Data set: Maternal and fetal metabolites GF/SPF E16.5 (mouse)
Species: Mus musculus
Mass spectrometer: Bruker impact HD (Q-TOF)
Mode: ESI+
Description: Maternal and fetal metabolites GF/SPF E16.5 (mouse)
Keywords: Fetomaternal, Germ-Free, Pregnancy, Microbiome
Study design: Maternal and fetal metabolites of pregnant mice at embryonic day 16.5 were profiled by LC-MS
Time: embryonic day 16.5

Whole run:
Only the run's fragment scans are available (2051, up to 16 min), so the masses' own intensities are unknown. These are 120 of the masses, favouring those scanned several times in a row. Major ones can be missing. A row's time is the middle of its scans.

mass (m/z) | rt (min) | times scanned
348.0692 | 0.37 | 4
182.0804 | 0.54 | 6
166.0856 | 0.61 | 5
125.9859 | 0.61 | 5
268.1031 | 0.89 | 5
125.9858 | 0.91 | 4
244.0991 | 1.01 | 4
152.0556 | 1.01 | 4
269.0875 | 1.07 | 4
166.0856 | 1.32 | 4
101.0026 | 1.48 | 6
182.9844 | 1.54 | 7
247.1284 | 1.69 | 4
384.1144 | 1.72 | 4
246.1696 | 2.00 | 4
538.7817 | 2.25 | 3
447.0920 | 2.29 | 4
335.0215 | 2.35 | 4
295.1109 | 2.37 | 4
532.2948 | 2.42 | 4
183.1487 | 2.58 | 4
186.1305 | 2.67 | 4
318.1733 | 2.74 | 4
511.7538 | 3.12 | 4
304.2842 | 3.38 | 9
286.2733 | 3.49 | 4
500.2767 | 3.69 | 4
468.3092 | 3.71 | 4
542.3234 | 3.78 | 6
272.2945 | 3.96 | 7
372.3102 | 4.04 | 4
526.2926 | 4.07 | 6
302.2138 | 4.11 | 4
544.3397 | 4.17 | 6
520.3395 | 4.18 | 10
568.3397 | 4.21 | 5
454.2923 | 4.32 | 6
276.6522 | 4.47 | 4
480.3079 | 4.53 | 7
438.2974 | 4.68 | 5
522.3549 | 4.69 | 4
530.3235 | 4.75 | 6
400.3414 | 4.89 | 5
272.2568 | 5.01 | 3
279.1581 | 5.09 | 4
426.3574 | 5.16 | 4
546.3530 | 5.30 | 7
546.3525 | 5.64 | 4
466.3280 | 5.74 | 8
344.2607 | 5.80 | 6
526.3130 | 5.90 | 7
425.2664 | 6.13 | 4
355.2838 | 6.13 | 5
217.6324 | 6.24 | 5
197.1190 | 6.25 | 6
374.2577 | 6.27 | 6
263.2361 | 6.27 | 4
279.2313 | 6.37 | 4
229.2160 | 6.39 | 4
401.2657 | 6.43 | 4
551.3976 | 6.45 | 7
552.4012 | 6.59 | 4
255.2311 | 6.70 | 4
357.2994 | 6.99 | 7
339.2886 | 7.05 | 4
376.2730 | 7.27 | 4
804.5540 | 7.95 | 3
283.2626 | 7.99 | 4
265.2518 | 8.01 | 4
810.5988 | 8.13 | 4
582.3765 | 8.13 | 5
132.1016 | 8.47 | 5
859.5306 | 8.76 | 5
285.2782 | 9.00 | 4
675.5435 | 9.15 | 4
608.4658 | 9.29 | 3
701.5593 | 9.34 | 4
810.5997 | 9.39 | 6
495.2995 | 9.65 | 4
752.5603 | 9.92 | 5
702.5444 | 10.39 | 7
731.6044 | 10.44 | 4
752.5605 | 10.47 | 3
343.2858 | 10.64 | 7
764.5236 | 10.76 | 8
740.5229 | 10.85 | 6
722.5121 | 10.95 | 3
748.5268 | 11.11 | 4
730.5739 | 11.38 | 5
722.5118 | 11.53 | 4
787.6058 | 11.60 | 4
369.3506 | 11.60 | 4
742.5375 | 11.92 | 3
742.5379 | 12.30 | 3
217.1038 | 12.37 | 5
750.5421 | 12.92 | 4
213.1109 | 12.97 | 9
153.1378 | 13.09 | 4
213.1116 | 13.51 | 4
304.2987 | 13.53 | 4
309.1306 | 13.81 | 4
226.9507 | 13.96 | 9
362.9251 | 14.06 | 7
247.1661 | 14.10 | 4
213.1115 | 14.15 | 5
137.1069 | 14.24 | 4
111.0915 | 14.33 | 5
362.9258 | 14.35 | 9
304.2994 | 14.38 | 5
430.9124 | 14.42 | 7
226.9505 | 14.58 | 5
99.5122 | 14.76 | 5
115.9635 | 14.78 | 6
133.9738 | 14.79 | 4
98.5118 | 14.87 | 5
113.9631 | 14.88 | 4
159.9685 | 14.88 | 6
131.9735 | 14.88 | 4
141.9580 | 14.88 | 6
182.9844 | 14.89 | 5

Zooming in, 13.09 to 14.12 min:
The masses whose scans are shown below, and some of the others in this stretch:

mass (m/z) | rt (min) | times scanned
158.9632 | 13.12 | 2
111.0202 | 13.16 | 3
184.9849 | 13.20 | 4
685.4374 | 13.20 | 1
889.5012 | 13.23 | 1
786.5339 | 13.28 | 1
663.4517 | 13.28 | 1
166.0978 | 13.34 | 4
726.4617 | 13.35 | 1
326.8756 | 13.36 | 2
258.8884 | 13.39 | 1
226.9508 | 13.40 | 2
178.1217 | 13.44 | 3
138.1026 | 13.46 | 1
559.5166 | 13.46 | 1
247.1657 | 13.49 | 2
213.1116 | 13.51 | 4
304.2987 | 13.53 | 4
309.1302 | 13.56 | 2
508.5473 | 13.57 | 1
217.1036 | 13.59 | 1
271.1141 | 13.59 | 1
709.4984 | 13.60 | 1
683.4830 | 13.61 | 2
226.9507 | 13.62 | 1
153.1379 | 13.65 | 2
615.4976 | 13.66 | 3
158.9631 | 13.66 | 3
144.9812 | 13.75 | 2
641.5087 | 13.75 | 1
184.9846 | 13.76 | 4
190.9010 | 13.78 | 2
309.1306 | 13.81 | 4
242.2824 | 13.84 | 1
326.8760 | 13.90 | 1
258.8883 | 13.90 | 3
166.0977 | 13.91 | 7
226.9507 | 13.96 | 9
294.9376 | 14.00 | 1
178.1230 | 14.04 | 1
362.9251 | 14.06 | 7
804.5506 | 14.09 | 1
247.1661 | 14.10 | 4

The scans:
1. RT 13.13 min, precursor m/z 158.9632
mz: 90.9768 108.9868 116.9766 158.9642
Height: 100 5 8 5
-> Likely salt cluster ion.

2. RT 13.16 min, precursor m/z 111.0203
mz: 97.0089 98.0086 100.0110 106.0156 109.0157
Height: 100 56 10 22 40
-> Best ion formula, uncertain: C2H8O3P+. A better scan would help confirm this.

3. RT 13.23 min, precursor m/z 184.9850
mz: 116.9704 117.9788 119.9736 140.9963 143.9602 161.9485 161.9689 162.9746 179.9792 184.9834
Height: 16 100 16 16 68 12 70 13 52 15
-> Likely inorganic or metal-containing ion.

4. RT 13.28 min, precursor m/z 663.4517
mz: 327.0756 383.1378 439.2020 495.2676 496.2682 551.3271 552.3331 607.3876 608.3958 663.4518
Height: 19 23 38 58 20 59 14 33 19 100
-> Tentative: Tris(2,4-di-tert-butylphenyl)phosphate (C42H63O4P, [M+H]+), CC(C)(C)c1ccc(OP(=O)(Oc2ccc(C(C)(C)C)cc2C(C)(C)C)Oc2ccc(C(C)(C)C)cc2C(C)(C)C)c(C(C)(C)C)c1, or a close isomer.
Annotated peaks:
327.0756 C18H16O4P+
383.1378 C22H24O4P+
439.2020 C26H32O4P+
495.2676 C30H40O4P+
551.3271 C34H48O4P+
607.3876 C38H56O4P+
608.3958 C38H57O4P+•

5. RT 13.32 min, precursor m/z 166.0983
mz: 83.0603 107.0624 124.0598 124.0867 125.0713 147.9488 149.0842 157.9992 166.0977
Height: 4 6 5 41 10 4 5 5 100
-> Best ion formula, uncertain: C8H12N3O+. A better scan would help confirm this.
Annotated peaks:
83.0603 C4H7N2+
124.0867 C6H10N3+
125.0713 C6H9N2O+
166.0977 precursor

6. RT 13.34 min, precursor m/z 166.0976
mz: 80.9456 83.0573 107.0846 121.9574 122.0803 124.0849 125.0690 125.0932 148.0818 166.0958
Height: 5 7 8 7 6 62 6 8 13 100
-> Best ion formula, uncertain: C8H12N3O+. A better scan would help confirm this.

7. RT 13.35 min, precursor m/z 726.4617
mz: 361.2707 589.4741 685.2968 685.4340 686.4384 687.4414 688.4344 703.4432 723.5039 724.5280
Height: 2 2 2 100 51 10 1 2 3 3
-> Tentative formulas, best first: C35H68NO14+, score 0.26.

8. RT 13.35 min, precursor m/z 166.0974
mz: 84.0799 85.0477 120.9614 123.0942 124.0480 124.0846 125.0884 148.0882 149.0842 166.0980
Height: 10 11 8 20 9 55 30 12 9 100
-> Best ion formula, uncertain: C8H12N3O+. A better scan would help confirm this.

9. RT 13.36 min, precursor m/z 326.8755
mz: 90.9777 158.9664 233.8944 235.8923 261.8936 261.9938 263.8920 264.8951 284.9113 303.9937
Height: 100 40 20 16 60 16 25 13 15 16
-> Likely inorganic or metal-containing ion.

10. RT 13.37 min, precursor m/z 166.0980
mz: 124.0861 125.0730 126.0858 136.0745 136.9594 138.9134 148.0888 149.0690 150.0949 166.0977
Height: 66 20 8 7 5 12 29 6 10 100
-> Best ion formula, uncertain: C8H12N3O+. A better scan would help confirm this.

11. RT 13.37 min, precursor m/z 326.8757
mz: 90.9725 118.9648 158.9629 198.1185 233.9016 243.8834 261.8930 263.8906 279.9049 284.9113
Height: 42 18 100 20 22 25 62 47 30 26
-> Likely inorganic or metal-containing ion. A better scan would help confirm this.

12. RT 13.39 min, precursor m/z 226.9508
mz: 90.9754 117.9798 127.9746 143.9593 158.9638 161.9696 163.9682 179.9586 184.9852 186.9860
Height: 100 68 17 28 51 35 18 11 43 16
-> Likely salt cluster ion.

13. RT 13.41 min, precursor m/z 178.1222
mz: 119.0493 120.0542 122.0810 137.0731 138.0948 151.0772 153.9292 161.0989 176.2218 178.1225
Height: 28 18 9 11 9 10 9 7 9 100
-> Best ion formula, uncertain: C11H16NO+.

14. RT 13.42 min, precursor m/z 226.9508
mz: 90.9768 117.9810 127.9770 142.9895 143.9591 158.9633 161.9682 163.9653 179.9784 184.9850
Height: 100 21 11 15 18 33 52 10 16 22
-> Likely salt cluster ion. A better scan would help confirm this.

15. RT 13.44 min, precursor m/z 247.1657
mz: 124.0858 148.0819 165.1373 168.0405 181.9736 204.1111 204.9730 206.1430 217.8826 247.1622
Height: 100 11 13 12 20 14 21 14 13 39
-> Best ion formula, uncertain: C12H19N6+. A better scan would help confirm this.
Annotated peaks:
124.0858 C6H10N3+
165.1373 C10H17N2+
204.1111 C9H12N6+•

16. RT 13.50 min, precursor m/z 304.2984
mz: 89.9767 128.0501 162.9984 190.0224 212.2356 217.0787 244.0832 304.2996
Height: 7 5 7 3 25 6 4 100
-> Ion formula C21H38N+; adduct and structure open.

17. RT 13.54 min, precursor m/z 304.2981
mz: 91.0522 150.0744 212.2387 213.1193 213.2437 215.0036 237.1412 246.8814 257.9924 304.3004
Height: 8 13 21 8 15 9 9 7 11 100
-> Ion formula C21H38N+; adduct and structure open.

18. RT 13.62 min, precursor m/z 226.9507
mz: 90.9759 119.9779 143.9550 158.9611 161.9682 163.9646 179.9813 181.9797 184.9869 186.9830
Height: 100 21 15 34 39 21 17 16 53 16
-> Likely salt cluster ion.

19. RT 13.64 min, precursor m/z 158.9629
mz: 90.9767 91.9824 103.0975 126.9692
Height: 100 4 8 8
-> Likely salt cluster ion. A better scan would help confirm this.

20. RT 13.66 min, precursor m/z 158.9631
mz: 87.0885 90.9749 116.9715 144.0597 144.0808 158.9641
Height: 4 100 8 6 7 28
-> Likely salt cluster ion. A better scan would help confirm this.

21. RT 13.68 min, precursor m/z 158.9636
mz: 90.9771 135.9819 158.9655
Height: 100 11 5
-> Likely salt cluster ion.

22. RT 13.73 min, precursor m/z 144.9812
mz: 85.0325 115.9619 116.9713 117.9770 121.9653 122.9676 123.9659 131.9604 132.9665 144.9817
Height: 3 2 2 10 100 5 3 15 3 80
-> Likely inorganic or metal-containing ion.

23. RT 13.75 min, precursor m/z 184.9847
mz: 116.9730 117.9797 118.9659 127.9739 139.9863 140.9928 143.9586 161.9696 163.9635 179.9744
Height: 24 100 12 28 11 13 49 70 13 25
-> Likely inorganic or metal-containing ion.

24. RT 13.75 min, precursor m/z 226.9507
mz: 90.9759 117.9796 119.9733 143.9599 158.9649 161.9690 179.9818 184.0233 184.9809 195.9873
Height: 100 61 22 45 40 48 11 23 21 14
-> Likely salt cluster ion.

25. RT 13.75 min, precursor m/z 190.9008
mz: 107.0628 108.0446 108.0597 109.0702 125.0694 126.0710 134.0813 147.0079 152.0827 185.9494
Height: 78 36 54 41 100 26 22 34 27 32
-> Unassigned.

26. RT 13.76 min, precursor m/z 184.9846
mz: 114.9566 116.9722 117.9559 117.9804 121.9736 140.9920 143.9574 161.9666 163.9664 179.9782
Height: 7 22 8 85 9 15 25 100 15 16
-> Likely inorganic or metal-containing ion.

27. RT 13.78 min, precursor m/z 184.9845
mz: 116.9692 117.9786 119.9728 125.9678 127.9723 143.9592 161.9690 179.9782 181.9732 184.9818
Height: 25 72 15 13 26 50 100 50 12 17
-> Likely inorganic or metal-containing ion.

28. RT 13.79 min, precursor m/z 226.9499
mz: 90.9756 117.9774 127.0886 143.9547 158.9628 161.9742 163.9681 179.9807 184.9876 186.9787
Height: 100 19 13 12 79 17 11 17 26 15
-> Likely salt cluster ion.

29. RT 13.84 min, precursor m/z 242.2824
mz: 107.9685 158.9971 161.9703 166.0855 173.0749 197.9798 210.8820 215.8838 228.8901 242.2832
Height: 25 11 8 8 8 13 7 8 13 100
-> Best ion formula, uncertain: C16H36N+. A better scan would help confirm this.

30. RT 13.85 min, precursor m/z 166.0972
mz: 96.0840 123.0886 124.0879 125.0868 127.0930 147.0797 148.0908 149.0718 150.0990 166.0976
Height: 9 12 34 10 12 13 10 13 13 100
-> Likely formula C8H11N3O ([M+H]+, ion C8H12N3O+).

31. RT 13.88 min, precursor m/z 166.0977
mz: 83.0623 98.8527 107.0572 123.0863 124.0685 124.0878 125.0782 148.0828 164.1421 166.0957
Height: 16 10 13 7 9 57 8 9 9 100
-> Best ion formula, uncertain: C8H12N3O+.

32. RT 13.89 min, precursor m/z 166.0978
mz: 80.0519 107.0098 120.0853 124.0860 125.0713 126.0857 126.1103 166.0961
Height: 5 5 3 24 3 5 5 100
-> Best ion formula, uncertain: C8H12N3O+.
Annotated peaks:
124.0860 C6H10N3+
125.0713 C6H9N2O+
166.0961 precursor

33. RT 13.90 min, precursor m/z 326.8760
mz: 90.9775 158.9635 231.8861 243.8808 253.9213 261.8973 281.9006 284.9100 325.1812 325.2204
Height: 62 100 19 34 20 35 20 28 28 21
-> No annotation.

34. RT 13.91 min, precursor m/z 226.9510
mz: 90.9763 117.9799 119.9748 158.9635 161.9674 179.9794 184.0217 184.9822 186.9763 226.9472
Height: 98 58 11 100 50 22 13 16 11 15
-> Likely salt cluster ion.

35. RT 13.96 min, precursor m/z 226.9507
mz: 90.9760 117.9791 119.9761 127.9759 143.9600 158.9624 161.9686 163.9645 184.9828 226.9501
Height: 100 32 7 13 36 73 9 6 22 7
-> Likely salt cluster ion.

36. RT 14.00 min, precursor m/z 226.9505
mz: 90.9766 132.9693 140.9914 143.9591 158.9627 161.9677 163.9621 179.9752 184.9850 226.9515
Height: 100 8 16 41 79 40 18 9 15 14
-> Likely salt cluster ion.

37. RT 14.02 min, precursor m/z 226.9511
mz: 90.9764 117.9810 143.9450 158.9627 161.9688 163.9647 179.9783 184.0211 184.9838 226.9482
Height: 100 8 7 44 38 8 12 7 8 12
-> Likely salt cluster ion.

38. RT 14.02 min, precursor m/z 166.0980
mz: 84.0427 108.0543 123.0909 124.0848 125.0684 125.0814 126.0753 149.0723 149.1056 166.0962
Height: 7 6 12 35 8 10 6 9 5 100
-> Ion formula C8H12N3O+; adduct and structure open. A better scan would help confirm this.

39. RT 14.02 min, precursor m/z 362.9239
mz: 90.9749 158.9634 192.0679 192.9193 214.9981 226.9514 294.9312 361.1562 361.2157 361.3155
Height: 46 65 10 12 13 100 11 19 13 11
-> Likely salt cluster ion.

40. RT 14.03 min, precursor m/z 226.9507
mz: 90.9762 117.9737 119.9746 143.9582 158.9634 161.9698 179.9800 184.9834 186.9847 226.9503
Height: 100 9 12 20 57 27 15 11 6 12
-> Likely salt cluster ion.

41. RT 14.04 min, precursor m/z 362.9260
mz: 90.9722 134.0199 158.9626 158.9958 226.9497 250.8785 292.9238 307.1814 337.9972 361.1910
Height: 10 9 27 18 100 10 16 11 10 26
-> Likely salt cluster ion. A better scan would help confirm this.

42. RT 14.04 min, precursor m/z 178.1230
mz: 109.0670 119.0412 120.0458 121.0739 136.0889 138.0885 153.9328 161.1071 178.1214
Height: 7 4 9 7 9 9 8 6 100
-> Best ion formula, uncertain: C11H16NO+. A better scan would help confirm this.

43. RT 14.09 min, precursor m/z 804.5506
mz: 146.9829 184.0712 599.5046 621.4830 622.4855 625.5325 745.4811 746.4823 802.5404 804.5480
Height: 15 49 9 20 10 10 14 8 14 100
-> Best ion formula, uncertain: C44H80NNaO8P+.
Annotated peaks:
146.9829 C4H4O4P+
746.4823 C41H72NaO8P+•
804.5480 precursor

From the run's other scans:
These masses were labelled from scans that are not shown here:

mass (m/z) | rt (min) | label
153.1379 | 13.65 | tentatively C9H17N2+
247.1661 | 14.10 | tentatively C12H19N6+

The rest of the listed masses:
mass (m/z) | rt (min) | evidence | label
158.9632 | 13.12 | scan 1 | probably a salt cluster ion
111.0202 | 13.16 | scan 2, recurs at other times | tentatively C2H8O3P+ (perhaps background, or a peak's tail)
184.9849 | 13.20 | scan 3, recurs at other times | probably an inorganic or metal-containing ion (perhaps background, or a peak's tail)
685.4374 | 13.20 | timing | probably [M+Na]+ of the molecule that gives 663.4517 (tentatively Tris(2,4-di-tert-butylphenyl)phosphate or an isomer), usually a lab contaminant
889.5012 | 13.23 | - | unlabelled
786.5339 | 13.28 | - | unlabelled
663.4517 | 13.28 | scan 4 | tentatively Tris(2,4-di-tert-butylphenyl)phosphate or an isomer, C42H63O4P [M+H]+, usually a lab contaminant
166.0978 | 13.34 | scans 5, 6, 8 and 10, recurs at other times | tentatively C8H12N3O+ (perhaps background, or a peak's tail)
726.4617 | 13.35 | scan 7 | unlabelled
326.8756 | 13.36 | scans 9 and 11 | probably an inorganic or metal-containing ion
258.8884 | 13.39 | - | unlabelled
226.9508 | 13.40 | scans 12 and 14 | probably a salt cluster ion
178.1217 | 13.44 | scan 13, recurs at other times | tentatively C11H16NO+ (perhaps background, or a peak's tail)
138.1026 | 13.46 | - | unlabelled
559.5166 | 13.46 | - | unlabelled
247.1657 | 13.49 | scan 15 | tentatively C12H19N6+
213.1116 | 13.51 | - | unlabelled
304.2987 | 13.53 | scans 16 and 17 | probably C21H38N+
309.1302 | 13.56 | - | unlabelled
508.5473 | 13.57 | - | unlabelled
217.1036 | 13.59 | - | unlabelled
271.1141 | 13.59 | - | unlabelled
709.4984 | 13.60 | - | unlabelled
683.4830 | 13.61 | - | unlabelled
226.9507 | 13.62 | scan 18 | probably a salt cluster ion
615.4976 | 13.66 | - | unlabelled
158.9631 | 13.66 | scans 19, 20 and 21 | probably a salt cluster ion
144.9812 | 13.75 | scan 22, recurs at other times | probably an inorganic or metal-containing ion (perhaps background, or a peak's tail)
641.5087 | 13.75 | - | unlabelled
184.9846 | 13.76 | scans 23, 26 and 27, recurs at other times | probably an inorganic or metal-containing ion (perhaps background, or a peak's tail)
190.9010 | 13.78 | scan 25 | unlabelled
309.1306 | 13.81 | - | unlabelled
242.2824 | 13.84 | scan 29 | tentatively C16H36N+
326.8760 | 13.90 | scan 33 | unlabelled
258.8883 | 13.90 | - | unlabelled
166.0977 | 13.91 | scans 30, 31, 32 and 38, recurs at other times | probably C8H11N3O [M+H]+ (perhaps background, or a peak's tail)
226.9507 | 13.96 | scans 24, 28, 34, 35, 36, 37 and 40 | probably a salt cluster ion
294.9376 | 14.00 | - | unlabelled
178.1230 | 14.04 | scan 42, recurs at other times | tentatively C11H16NO+ (perhaps background, or a peak's tail)
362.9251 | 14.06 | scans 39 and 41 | probably a salt cluster ion
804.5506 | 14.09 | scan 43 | tentatively C44H80NNaO8P+

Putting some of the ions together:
- At 13.28 min, 2 masses probably come from one molecule, tentatively Tris(2,4-di-tert-butylphenyl)phosphate or an isomer (C42H63O4P), usually a lab contaminant: 663.4517 [M+H]+ and 685.4374 [M+Na]+.